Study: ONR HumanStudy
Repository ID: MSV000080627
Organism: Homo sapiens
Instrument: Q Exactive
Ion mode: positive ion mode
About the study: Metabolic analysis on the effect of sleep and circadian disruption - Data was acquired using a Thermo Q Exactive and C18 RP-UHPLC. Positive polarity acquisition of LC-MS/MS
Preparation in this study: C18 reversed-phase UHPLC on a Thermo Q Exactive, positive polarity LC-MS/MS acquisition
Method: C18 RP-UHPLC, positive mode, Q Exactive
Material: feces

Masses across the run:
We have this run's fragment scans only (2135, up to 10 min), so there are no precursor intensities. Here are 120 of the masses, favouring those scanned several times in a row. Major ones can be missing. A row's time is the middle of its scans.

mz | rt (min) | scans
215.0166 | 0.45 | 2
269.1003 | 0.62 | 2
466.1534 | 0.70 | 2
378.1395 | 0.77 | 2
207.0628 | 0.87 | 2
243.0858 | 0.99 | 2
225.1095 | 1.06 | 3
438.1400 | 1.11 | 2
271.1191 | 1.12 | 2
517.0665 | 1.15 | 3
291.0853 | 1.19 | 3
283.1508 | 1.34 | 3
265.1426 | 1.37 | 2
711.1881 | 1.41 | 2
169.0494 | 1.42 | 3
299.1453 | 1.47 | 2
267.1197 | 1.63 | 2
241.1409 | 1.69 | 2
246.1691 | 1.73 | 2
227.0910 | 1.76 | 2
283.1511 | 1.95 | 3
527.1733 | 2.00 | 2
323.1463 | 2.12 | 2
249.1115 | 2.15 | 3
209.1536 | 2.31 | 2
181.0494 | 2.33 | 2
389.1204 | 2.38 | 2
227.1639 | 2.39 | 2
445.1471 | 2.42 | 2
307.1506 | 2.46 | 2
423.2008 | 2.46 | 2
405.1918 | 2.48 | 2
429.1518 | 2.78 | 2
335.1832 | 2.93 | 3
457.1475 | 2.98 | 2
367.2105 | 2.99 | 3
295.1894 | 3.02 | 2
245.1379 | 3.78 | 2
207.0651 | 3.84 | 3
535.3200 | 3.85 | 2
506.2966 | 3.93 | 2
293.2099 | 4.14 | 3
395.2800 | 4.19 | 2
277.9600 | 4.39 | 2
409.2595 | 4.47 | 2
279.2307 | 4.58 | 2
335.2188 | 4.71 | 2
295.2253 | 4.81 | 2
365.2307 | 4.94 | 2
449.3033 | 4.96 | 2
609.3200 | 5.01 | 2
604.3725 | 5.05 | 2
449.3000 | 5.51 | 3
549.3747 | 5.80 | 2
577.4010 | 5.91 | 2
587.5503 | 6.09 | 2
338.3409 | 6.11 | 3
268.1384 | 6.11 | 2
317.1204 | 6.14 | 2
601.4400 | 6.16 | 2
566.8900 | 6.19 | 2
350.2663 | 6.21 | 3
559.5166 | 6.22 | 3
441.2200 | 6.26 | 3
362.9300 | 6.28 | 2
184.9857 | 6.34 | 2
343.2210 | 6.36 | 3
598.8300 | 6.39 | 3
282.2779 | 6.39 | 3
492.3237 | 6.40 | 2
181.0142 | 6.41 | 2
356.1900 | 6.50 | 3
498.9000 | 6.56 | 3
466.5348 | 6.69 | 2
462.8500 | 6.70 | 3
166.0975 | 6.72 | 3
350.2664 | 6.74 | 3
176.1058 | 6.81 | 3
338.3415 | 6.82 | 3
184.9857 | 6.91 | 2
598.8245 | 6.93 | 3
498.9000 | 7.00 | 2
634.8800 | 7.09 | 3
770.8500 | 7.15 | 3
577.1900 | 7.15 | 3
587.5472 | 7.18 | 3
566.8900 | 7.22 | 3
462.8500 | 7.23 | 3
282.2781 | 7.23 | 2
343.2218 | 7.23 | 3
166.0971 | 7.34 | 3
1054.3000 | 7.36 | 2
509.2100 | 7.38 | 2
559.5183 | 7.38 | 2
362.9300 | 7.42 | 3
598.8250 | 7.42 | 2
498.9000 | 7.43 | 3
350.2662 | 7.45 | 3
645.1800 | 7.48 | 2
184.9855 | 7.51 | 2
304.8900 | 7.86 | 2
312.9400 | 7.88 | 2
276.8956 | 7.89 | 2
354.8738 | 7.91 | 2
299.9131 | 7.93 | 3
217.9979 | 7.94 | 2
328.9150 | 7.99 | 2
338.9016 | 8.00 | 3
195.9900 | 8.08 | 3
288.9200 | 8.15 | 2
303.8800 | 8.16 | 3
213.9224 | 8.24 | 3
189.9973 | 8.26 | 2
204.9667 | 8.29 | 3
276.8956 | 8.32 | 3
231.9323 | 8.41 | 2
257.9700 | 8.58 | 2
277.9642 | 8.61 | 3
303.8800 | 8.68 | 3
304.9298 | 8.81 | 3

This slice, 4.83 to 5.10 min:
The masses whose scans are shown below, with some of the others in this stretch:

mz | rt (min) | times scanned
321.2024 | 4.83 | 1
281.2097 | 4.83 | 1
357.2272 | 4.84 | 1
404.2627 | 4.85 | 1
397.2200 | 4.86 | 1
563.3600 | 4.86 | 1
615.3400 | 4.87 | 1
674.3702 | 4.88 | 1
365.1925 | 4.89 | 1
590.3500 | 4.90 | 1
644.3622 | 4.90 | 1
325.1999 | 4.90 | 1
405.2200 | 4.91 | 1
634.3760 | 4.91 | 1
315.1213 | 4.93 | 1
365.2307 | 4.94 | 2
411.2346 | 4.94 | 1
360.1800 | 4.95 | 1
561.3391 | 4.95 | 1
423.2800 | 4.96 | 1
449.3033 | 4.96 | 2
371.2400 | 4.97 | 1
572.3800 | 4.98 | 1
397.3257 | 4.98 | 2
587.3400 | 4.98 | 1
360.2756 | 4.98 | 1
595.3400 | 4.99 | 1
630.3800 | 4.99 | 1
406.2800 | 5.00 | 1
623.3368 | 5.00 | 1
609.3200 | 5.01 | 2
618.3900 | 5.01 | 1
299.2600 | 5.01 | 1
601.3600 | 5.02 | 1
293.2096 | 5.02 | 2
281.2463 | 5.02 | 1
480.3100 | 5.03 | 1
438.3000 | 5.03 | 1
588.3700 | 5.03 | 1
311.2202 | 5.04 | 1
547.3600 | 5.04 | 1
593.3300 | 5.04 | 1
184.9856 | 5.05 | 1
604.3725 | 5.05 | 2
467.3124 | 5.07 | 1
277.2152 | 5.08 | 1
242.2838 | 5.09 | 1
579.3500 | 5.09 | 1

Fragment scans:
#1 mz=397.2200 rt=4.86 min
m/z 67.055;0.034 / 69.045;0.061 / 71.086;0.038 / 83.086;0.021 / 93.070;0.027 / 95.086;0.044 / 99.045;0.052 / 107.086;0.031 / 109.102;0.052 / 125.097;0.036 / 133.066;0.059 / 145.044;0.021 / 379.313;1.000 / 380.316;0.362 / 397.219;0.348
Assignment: Low-mass fragments fit 109.102 C8H13+, 69.045 C3H5N2+.

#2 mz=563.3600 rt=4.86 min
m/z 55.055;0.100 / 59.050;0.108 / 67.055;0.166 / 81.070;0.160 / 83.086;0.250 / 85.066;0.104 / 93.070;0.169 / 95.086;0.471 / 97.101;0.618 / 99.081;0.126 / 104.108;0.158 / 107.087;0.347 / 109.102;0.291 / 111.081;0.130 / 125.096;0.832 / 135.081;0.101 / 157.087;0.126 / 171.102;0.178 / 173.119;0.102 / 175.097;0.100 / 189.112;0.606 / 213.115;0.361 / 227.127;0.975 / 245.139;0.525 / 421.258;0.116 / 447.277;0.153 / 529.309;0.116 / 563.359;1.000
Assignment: Best ion formula, uncertain: C30H52NaO8+. A better scan would help confirm this.
Annotated peaks:
  55.055 C4H7+
  59.050 C3H7O+
  67.055 C5H7+
  81.070 C6H9+
  83.086 C6H11+
  85.066 C5H9O+
  93.070 C7H9+
  95.086 C7H11+
  97.101 C7H13+
  99.081 C6H11O+
  107.087 C8H11+
  109.102 C8H13+
  111.081 C7H11O+
  125.096 C8H13O+
  135.081 C9H11O+
  171.102 C9H15O3+
  175.097 C8H15O4+
  189.112 C9H17O4+
  227.127 C12H19O4+
  245.139 C12H21O5+
  563.359 C30H52NaO8+ (precursor)

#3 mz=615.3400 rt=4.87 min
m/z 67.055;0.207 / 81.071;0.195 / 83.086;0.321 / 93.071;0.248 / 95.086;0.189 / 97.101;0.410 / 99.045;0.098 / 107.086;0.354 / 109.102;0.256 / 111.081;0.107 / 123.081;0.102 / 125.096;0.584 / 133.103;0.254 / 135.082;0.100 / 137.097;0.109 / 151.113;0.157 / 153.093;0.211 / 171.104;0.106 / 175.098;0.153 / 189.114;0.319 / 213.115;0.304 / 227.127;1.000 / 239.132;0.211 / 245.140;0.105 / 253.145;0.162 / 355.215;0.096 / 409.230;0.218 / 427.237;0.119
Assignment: Low-mass fragments fit 151.113 C10H15O+, 137.097 C9H13O+, 111.081 C7H11O+, 109.102 C8H13+, 107.086 C8H11+, 97.101 C7H13+, 95.086 C7H11+, 93.071 C7H9+, 83.086 C6H11+, 81.071 C6H9+, 67.055 C5H7+.

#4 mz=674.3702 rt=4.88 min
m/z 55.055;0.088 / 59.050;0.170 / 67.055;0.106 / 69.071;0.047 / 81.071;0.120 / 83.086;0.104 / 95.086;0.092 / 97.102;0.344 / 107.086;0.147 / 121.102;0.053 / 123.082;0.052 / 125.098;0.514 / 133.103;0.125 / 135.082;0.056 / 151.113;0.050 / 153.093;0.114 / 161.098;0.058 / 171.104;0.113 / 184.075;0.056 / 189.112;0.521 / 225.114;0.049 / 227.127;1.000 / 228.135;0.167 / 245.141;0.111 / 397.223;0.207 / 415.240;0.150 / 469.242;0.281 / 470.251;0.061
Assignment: Best ion formula, uncertain: C33H56NO13+. This ion alone may not settle the call.
Annotated peaks:
  55.055 C4H7+
  59.050 C3H7O+
  67.055 C5H7+
  69.071 C5H9+
  81.071 C6H9+
  83.086 C6H11+
  95.086 C7H11+
  97.102 C7H13+
  107.086 C8H11+
  121.102 C9H13+
  123.082 C8H11O+
  135.082 C9H11O+
  151.113 C10H15O+
  184.075 C12H10NO+
  189.112 C9H17O4+
  227.127 C12H19O4+
  397.223 C21H33O7+
  469.242 C24H37O9+

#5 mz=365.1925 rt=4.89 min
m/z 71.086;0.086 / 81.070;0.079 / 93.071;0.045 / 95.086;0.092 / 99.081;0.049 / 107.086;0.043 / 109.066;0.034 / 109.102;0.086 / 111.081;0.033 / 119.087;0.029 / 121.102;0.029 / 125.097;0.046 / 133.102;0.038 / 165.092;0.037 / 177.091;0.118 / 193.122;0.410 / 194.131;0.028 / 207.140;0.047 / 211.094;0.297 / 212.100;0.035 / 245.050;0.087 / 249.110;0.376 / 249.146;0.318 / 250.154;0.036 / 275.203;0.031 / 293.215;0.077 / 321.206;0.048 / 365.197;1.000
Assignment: Best ion formula, uncertain: C18H30NaO6+. This ion alone may not settle the call.
Annotated peaks:
  71.086 C5H11+
  81.070 C6H9+
  93.071 C7H9+
  95.086 C7H11+
  99.081 C6H11O+
  107.086 C8H11+
  109.066 C7H9O+
  109.102 C8H13+
  111.081 C7H11O+
  119.087 C9H11+
  121.102 C9H13+
  125.097 C8H13O+
  133.102 C10H13+
  165.092 C10H13O2+
  177.091 C11H13O2+
  193.122 C12H17O2+
  211.094 C9H16NaO4+
  249.110 C12H18NaO4+
  249.146 C13H22NaO3+
  321.206 C17H30NaO4+ (loss of CO2)
  365.197 C18H30NaO6+ (precursor)

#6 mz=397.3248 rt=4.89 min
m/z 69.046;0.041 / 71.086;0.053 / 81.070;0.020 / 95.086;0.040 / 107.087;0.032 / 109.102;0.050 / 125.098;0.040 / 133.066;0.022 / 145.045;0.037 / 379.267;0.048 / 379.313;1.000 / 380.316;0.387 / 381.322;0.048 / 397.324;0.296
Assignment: Losses from the precursor: H2O to 379.313. Low-mass fragments fit 109.102 C8H13+, 71.086 C5H11+.

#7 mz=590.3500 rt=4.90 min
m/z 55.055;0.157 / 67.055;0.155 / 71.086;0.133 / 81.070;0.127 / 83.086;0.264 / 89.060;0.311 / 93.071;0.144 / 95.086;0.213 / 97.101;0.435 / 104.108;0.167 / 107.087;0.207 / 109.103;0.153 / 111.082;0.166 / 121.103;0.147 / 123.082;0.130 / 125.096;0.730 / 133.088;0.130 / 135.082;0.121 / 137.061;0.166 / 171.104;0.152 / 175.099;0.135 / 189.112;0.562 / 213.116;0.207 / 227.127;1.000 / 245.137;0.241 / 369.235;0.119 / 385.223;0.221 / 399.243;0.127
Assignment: Best ion formula, uncertain: C29H52NO11+. A better scan would help confirm this.
Annotated peaks:
  55.055 C4H7+
  67.055 C5H7+
  71.086 C5H11+
  81.070 C6H9+
  83.086 C6H11+
  89.060 C4H9O2+
  93.071 C7H9+
  95.086 C7H11+
  97.101 C7H13+
  107.087 C8H11+
  109.103 C8H13+
  111.082 C7H11O+
  123.082 C8H11O+
  125.096 C8H13O+
  189.112 C9H17O4+
  227.127 C12H19O4+
  245.137 C12H21O5+
  385.223 C20H33O7+

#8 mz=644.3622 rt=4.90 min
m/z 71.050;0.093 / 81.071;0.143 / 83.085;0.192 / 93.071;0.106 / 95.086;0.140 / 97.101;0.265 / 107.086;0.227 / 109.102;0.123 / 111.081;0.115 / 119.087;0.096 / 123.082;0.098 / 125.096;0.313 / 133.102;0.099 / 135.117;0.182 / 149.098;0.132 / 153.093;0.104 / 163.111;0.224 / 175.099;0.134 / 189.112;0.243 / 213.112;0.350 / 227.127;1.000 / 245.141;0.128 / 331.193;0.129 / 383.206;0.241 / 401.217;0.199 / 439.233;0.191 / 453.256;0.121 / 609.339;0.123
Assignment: Low-mass fragments fit 135.117 C10H15+, 123.082 C8H11O+, 119.087 C9H11+, 111.081 C7H11O+, 109.102 C8H13+, 107.086 C8H11+, 97.101 C7H13+, 95.086 C7H11+, 93.071 C7H9+, 83.085 C6H11+, 81.071 C6H9+. Formula candidates: C32H54NO12+, score 0.24.

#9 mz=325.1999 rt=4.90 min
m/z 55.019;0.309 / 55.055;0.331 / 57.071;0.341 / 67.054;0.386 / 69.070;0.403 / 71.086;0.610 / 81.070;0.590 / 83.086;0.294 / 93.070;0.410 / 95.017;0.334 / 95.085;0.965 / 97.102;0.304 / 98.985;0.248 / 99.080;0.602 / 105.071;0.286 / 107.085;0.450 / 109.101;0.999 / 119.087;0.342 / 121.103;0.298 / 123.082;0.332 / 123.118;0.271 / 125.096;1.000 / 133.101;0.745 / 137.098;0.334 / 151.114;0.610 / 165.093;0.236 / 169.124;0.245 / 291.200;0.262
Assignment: Best ion formula, uncertain: C18H29O5+.
Annotated peaks:
  55.019 C3H3O+
  55.055 C4H7+
  57.071 C4H9+
  67.054 C5H7+
  69.070 C5H9+
  71.086 C5H11+
  81.070 C6H9+
  83.086 C6H11+
  93.070 C7H9+
  95.085 C7H11+
  97.102 C7H13+
  99.080 C6H11O+
  105.071 C8H9+
  107.085 C8H11+
  109.101 C8H13+
  121.103 C9H13+
  123.118 C9H15+
  125.096 C8H13O+
  133.101 C10H13+

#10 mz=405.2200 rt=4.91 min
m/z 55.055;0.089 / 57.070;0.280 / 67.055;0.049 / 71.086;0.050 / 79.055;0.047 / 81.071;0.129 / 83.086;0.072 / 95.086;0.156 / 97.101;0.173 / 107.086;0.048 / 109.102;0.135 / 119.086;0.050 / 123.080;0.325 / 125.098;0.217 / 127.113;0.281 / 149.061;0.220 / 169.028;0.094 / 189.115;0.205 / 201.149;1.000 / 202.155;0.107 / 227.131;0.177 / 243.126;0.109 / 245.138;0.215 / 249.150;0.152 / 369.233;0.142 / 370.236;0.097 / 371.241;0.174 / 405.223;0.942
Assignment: Low-mass fragments fit 119.086 C9H11+, 109.102 C8H13+, 97.101 C7H13+, 95.086 C7H11+, 83.086 C6H11+, 81.071 C6H9+, 57.070 C4H9+, 55.055 C4H7+.

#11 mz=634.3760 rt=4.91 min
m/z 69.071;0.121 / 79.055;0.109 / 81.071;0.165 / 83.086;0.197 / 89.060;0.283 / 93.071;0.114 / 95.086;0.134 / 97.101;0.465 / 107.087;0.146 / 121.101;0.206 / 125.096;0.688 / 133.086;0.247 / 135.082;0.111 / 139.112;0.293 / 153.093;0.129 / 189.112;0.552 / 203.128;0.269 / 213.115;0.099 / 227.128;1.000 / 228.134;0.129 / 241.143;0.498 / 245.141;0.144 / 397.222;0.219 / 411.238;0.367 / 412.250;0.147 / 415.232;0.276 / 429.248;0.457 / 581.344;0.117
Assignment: Best ion formula, uncertain: C31H56NO12+.
Annotated peaks:
  69.071 C5H9+
  79.055 C6H7+
  81.071 C6H9+
  83.086 C6H11+
  89.060 C4H9O2+
  93.071 C7H9+
  95.086 C7H11+
  97.101 C7H13+
  107.087 C8H11+
  121.101 C9H13+
  125.096 C8H13O+
  133.086 C6H13O3+
  139.112 C9H15O+
  189.112 C9H17O4+
  203.128 C10H19O4+
  227.128 C12H19O4+
  241.143 C13H21O4+
  397.222 C21H33O7+
  411.238 C22H35O7+
  415.232 C21H35O8+
  429.248 C22H37O8+

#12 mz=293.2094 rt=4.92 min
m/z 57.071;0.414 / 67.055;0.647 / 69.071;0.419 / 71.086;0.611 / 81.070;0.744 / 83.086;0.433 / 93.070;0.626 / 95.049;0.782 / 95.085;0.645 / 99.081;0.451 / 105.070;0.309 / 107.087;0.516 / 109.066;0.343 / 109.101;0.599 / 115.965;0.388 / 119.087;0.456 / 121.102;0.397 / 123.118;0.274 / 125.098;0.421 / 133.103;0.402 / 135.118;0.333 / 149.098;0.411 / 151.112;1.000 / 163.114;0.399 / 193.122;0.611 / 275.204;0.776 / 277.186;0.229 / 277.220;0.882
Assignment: Low-mass fragments fit 123.118 C9H15+, 109.101 C8H13+, 105.070 C8H9+, 99.081 C6H11O+, 95.085 C7H11+, 93.070 C7H9+, 83.086 C6H11+, 81.070 C6H9+, 71.086 C5H11+, 69.071 C5H9+, 67.055 C5H7+, 57.071 C4H9+.

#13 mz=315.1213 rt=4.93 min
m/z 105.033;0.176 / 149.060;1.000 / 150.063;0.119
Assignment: Likely Diethylene glycol dibenzoate, O=C(OCCOCCOC(=O)c1ccccc1)c1ccccc1 (C18H18O5, [M+H]+).
Annotated peaks:
  105.033 C7H5O+ benzoyl
  149.060 C9H9O2+ (*CCOC(=O)c1ccccc1)
Ranked candidates for C18H18O5 [M+H]+:
  0.84 Diethylene glycol dibenzoate, O=C(OCCOCCOC(=O)c1ccccc1)c1ccccc1
  0.16 not listed

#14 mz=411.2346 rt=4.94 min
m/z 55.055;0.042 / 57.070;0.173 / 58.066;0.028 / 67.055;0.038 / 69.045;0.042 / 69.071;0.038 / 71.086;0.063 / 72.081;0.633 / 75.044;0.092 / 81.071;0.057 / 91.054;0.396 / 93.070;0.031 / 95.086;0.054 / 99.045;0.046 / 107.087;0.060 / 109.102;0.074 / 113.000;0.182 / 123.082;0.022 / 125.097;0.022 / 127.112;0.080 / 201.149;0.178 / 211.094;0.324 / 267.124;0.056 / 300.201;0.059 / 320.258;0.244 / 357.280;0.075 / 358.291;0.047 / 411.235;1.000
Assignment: Best ion formula, uncertain: C20H36NaO7+. A better scan would help confirm this.
Annotated peaks:
  55.055 C4H7+
  57.070 C4H9+
  67.055 C5H7+
  69.071 C5H9+
  71.086 C5H11+
  75.044 C3H7O2+
  81.071 C6H9+
  91.054 C7H7+
  93.070 C7H9+
  95.086 C7H11+
  99.045 C5H7O2+
  107.087 C8H11+
  109.102 C8H13+
  127.112 C8H15O+
  201.149 C11H21O3+
  211.094 C9H16NaO4+
  411.235 C20H36NaO7+ (precursor)

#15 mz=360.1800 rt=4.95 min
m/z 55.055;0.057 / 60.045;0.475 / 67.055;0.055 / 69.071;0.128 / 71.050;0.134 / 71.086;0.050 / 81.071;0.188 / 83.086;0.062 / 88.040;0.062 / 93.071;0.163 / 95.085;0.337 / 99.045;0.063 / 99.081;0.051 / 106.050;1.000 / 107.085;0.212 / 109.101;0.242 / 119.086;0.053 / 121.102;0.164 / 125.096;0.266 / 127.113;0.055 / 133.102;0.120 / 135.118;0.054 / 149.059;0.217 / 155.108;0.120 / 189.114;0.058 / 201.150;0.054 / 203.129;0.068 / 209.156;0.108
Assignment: Best ion formula, uncertain: C20H26NO5+. The call may need more than this one scan.
Annotated peaks:
  55.055 C4H7+
  67.055 C5H7+
  69.071 C5H9+
  71.050 C4H7O+
  71.086 C5H11+
  81.071 C6H9+
  83.086 C6H11+
  93.071 C7H9+
  95.085 C7H11+
  99.045 C5H7O2+
  99.081 C6H11O+
  107.085 C8H11+
  109.101 C8H13+
  119.086 C9H11+
  121.102 C9H13+
  125.096 C8H13O+
  127.113 C8H15O+
  133.102 C10H13+
  135.118 C10H15+
  149.059 C9H9O2+
  201.150 C11H21O3+
  203.129 C10H19O4+

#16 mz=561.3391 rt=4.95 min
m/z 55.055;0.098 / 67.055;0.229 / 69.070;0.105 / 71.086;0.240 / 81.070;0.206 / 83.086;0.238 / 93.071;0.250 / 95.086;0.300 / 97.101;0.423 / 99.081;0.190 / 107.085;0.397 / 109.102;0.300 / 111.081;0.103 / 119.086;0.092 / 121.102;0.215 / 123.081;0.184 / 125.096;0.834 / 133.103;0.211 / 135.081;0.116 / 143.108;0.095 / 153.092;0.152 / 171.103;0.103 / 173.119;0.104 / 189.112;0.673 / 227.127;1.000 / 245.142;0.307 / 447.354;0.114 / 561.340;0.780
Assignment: Best ion formula, uncertain: C30H50NaO8+. The call may need more than this one scan.
Annotated peaks:
  55.055 C4H7+
  67.055 C5H7+
  69.070 C5H9+
  71.086 C5H11+
  81.070 C6H9+
  83.086 C6H11+
  93.071 C7H9+
  95.086 C7H11+
  97.101 C7H13+
  99.081 C6H11O+
  107.085 C8H11+
  109.102 C8H13+
  111.081 C7H11O+
  119.086 C9H11+
  121.102 C9H13+
  123.081 C8H11O+
  125.096 C8H13O+
  135.081 C9H11O+
  153.092 C9H13O2+
  171.103 C9H15O3+
  189.112 C9H17O4+
  561.340 C30H50NaO8+ (precursor)

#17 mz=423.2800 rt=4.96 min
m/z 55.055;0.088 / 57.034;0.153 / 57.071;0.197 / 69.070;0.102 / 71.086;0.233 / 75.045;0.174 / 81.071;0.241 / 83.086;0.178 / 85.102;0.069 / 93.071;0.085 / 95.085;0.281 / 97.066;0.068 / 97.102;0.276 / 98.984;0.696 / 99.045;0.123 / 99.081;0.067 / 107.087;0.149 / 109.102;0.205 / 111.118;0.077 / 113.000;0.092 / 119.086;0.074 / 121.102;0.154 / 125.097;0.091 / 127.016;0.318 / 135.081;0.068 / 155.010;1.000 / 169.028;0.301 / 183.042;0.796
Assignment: Low-mass fragments fit 135.081 C9H11O+, 125.097 C8H13O+, 121.102 C9H13+, 119.086 C9H11+, 111.118 C8H15+, 109.102 C8H13+, 107.087 C8H11+, 99.081 C6H11O+, 97.102 C7H13+, 95.085 C7H11+, 93.071 C7H9+, 85.102 C6H13+, 83.086 C6H11+, 81.071 C6H9+, 75.045 C3H7O2+, 71.086 C5H11+, 69.070 C5H9+, 57.071 C4H9+, 57.034 C3H5O+, 55.055 C4H7+.

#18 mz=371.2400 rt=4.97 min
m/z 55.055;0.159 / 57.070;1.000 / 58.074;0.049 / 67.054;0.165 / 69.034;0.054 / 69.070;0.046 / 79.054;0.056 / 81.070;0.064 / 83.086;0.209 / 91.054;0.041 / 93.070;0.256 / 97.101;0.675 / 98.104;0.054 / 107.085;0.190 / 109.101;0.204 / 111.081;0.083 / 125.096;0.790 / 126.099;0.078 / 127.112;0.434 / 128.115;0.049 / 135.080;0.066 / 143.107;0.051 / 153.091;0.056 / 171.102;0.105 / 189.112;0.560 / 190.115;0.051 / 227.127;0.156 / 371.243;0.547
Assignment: Best ion formula, uncertain: C20H35O6+.
Annotated peaks:
  55.055 C4H7+
  57.070 C4H9+
  67.054 C5H7+
  69.034 C4H5O+
  69.070 C5H9+
  79.054 C6H7+
  81.070 C6H9+
  83.086 C6H11+
  91.054 C7H7+
  93.070 C7H9+
  97.101 C7H13+
  107.085 C8H11+
  109.101 C8H13+
  111.081 C7H11O+
  125.096 C8H13O+
  127.112 C8H15O+
  135.080 C9H11O+
  143.107 C8H15O2+
  153.091 C9H13O2+
  171.102 C9H15O3+
  189.112 C9H17O4+
  227.127 C12H19O4+
  371.243 C20H35O6+ (precursor)

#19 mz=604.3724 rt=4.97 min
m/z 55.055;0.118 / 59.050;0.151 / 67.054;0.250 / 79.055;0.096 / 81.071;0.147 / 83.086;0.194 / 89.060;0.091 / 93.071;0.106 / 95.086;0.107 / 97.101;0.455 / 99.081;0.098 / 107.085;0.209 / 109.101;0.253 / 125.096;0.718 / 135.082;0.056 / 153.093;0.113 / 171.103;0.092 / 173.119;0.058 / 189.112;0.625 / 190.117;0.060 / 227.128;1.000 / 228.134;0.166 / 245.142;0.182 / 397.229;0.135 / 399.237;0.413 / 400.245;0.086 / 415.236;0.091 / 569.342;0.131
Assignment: Best ion formula, uncertain: C30H54NO11+.
Annotated peaks:
  55.055 C4H7+
  59.050 C3H7O+
  67.054 C5H7+
  79.055 C6H7+
  81.071 C6H9+
  83.086 C6H11+
  89.060 C4H9O2+
  93.071 C7H9+
  95.086 C7H11+
  97.101 C7H13+
  99.081 C6H11O+
  107.085 C8H11+
  109.101 C8H13+
  125.096 C8H13O+
  135.082 C9H11O+
  171.103 C9H15O3+
  189.112 C9H17O4+
  227.128 C12H19O4+
  399.237 C21H35O7+

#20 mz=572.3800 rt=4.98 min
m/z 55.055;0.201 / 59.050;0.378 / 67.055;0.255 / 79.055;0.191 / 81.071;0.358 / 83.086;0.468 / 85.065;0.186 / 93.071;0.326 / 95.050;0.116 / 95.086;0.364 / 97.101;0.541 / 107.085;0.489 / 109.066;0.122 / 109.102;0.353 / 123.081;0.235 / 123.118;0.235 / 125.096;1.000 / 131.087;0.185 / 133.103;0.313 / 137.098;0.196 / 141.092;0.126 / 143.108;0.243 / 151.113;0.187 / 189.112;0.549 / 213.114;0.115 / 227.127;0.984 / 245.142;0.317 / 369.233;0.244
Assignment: Low-mass fragments fit 151.113 C10H15O+, 123.081 C8H11O+, 109.102 C8H13+, 109.066 C7H9O+, 107.085 C8H11+, 97.101 C7H13+, 95.086 C7H11+, 93.071 C7H9+, 83.086 C6H11+, 81.071 C6H9+, 79.055 C6H7+, 67.055 C5H7+, 59.050 C3H7O+, 55.055 C4H7+. Formula candidates: C30H54NO9+, score 0.46.

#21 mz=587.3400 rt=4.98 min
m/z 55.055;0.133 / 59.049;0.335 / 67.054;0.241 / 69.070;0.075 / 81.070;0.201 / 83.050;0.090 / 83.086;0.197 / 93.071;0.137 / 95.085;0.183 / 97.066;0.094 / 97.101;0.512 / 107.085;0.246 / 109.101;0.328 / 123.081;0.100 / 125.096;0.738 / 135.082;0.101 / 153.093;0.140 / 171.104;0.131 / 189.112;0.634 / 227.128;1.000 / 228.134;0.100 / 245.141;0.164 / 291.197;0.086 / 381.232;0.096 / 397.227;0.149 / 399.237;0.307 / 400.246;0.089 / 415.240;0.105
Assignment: Best ion formula, uncertain: C30H51O11+.
Annotated peaks:
  55.055 C4H7+
  59.049 C3H7O+
  67.054 C5H7+
  69.070 C5H9+
  81.070 C6H9+
  83.050 C5H7O+
  83.086 C6H11+
  93.071 C7H9+
  95.085 C7H11+
  97.066 C6H9O+
  97.101 C7H13+
  107.085 C8H11+
  109.101 C8H13+
  123.081 C8H11O+
  125.096 C8H13O+
  189.112 C9H17O4+
  227.128 C12H19O4+
  291.197 C18H27O3+
  399.237 C21H35O7+

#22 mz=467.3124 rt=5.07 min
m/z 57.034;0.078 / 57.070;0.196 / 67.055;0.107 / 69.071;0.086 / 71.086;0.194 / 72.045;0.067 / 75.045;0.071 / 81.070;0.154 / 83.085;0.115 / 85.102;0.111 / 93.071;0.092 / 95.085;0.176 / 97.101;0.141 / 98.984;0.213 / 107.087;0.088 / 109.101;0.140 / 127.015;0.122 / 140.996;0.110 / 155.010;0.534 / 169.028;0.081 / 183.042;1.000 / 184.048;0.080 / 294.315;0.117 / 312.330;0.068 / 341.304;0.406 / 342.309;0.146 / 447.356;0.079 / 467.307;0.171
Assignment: C23H48O7P+; most likely C23H47O7P as [M+H]+. No structure assigned.
Annotated peaks:
  57.034 C3H5O+
  57.070 C4H9+
  67.055 C5H7+
  69.071 C5H9+
  71.086 C5H11+
  75.045 C3H7O2+
  81.070 C6H9+
  83.085 C6H11+
  85.102 C6H13+
  93.071 C7H9+
  95.085 C7H11+
  97.101 C7H13+
  98.984 H4O4P+
  107.087 C8H11+
  109.101 C8H13+
  127.015 C2H8O4P+
  155.010 C3H8O5P+
  183.042 C5H12O5P+
  341.304 C21H41O3+
Ranked candidates for C23H47O7P [M+H]+:
  0.14 CCCCCCCCCCCCCCCCCC(=O)OCC(O)COP(=O)(O)OCC (in silico)
  0.08 CCCCCCCCCCCCCCCCCC(=O)OCC(O)COP(=O)(OC)OC (in silico)
  0.78 not listed

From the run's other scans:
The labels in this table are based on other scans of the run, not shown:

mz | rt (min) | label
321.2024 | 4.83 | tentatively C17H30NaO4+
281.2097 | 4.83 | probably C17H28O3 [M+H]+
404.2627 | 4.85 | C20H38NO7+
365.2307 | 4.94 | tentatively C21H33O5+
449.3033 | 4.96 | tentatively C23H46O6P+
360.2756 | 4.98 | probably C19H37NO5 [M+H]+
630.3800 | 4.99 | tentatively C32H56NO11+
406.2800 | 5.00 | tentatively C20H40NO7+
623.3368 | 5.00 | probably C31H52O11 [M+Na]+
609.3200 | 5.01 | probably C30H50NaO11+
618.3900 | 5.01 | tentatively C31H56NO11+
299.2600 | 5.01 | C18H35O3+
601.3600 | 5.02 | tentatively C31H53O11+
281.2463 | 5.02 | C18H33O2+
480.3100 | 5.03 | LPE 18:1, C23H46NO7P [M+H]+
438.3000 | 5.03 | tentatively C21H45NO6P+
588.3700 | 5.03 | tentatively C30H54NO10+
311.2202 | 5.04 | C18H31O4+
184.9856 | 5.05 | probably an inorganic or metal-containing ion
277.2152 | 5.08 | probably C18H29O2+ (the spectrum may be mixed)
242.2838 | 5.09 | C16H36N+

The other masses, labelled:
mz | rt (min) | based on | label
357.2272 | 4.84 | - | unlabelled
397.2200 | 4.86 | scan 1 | unlabelled
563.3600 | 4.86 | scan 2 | tentatively C30H52NaO8+
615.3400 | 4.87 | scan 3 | unlabelled
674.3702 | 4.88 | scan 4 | tentatively C33H56NO13+
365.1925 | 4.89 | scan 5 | tentatively C18H30NaO6+
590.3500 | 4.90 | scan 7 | tentatively C29H52NO11+
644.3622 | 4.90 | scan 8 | unlabelled
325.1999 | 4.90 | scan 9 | tentatively C18H29O5+
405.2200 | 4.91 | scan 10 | unlabelled
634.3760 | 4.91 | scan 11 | tentatively C31H56NO12+
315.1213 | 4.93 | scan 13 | likely Diethylene glycol dibenzoate, C18H18O5 [M+H]+, usually a lab contaminant
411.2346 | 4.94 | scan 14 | tentatively C20H36NaO7+
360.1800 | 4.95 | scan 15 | tentatively C20H26NO5+
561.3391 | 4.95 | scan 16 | tentatively C30H50NaO8+
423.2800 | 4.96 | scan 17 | unlabelled
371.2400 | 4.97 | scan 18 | tentatively C20H35O6+
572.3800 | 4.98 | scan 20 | unlabelled
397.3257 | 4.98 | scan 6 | unlabelled
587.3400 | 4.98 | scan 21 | tentatively C30H51O11+
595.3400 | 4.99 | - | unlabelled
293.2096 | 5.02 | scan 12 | unlabelled
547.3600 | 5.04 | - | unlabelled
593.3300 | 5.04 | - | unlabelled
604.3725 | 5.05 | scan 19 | tentatively C30H54NO11+
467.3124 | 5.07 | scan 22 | probably C23H47O7P [M+H]+
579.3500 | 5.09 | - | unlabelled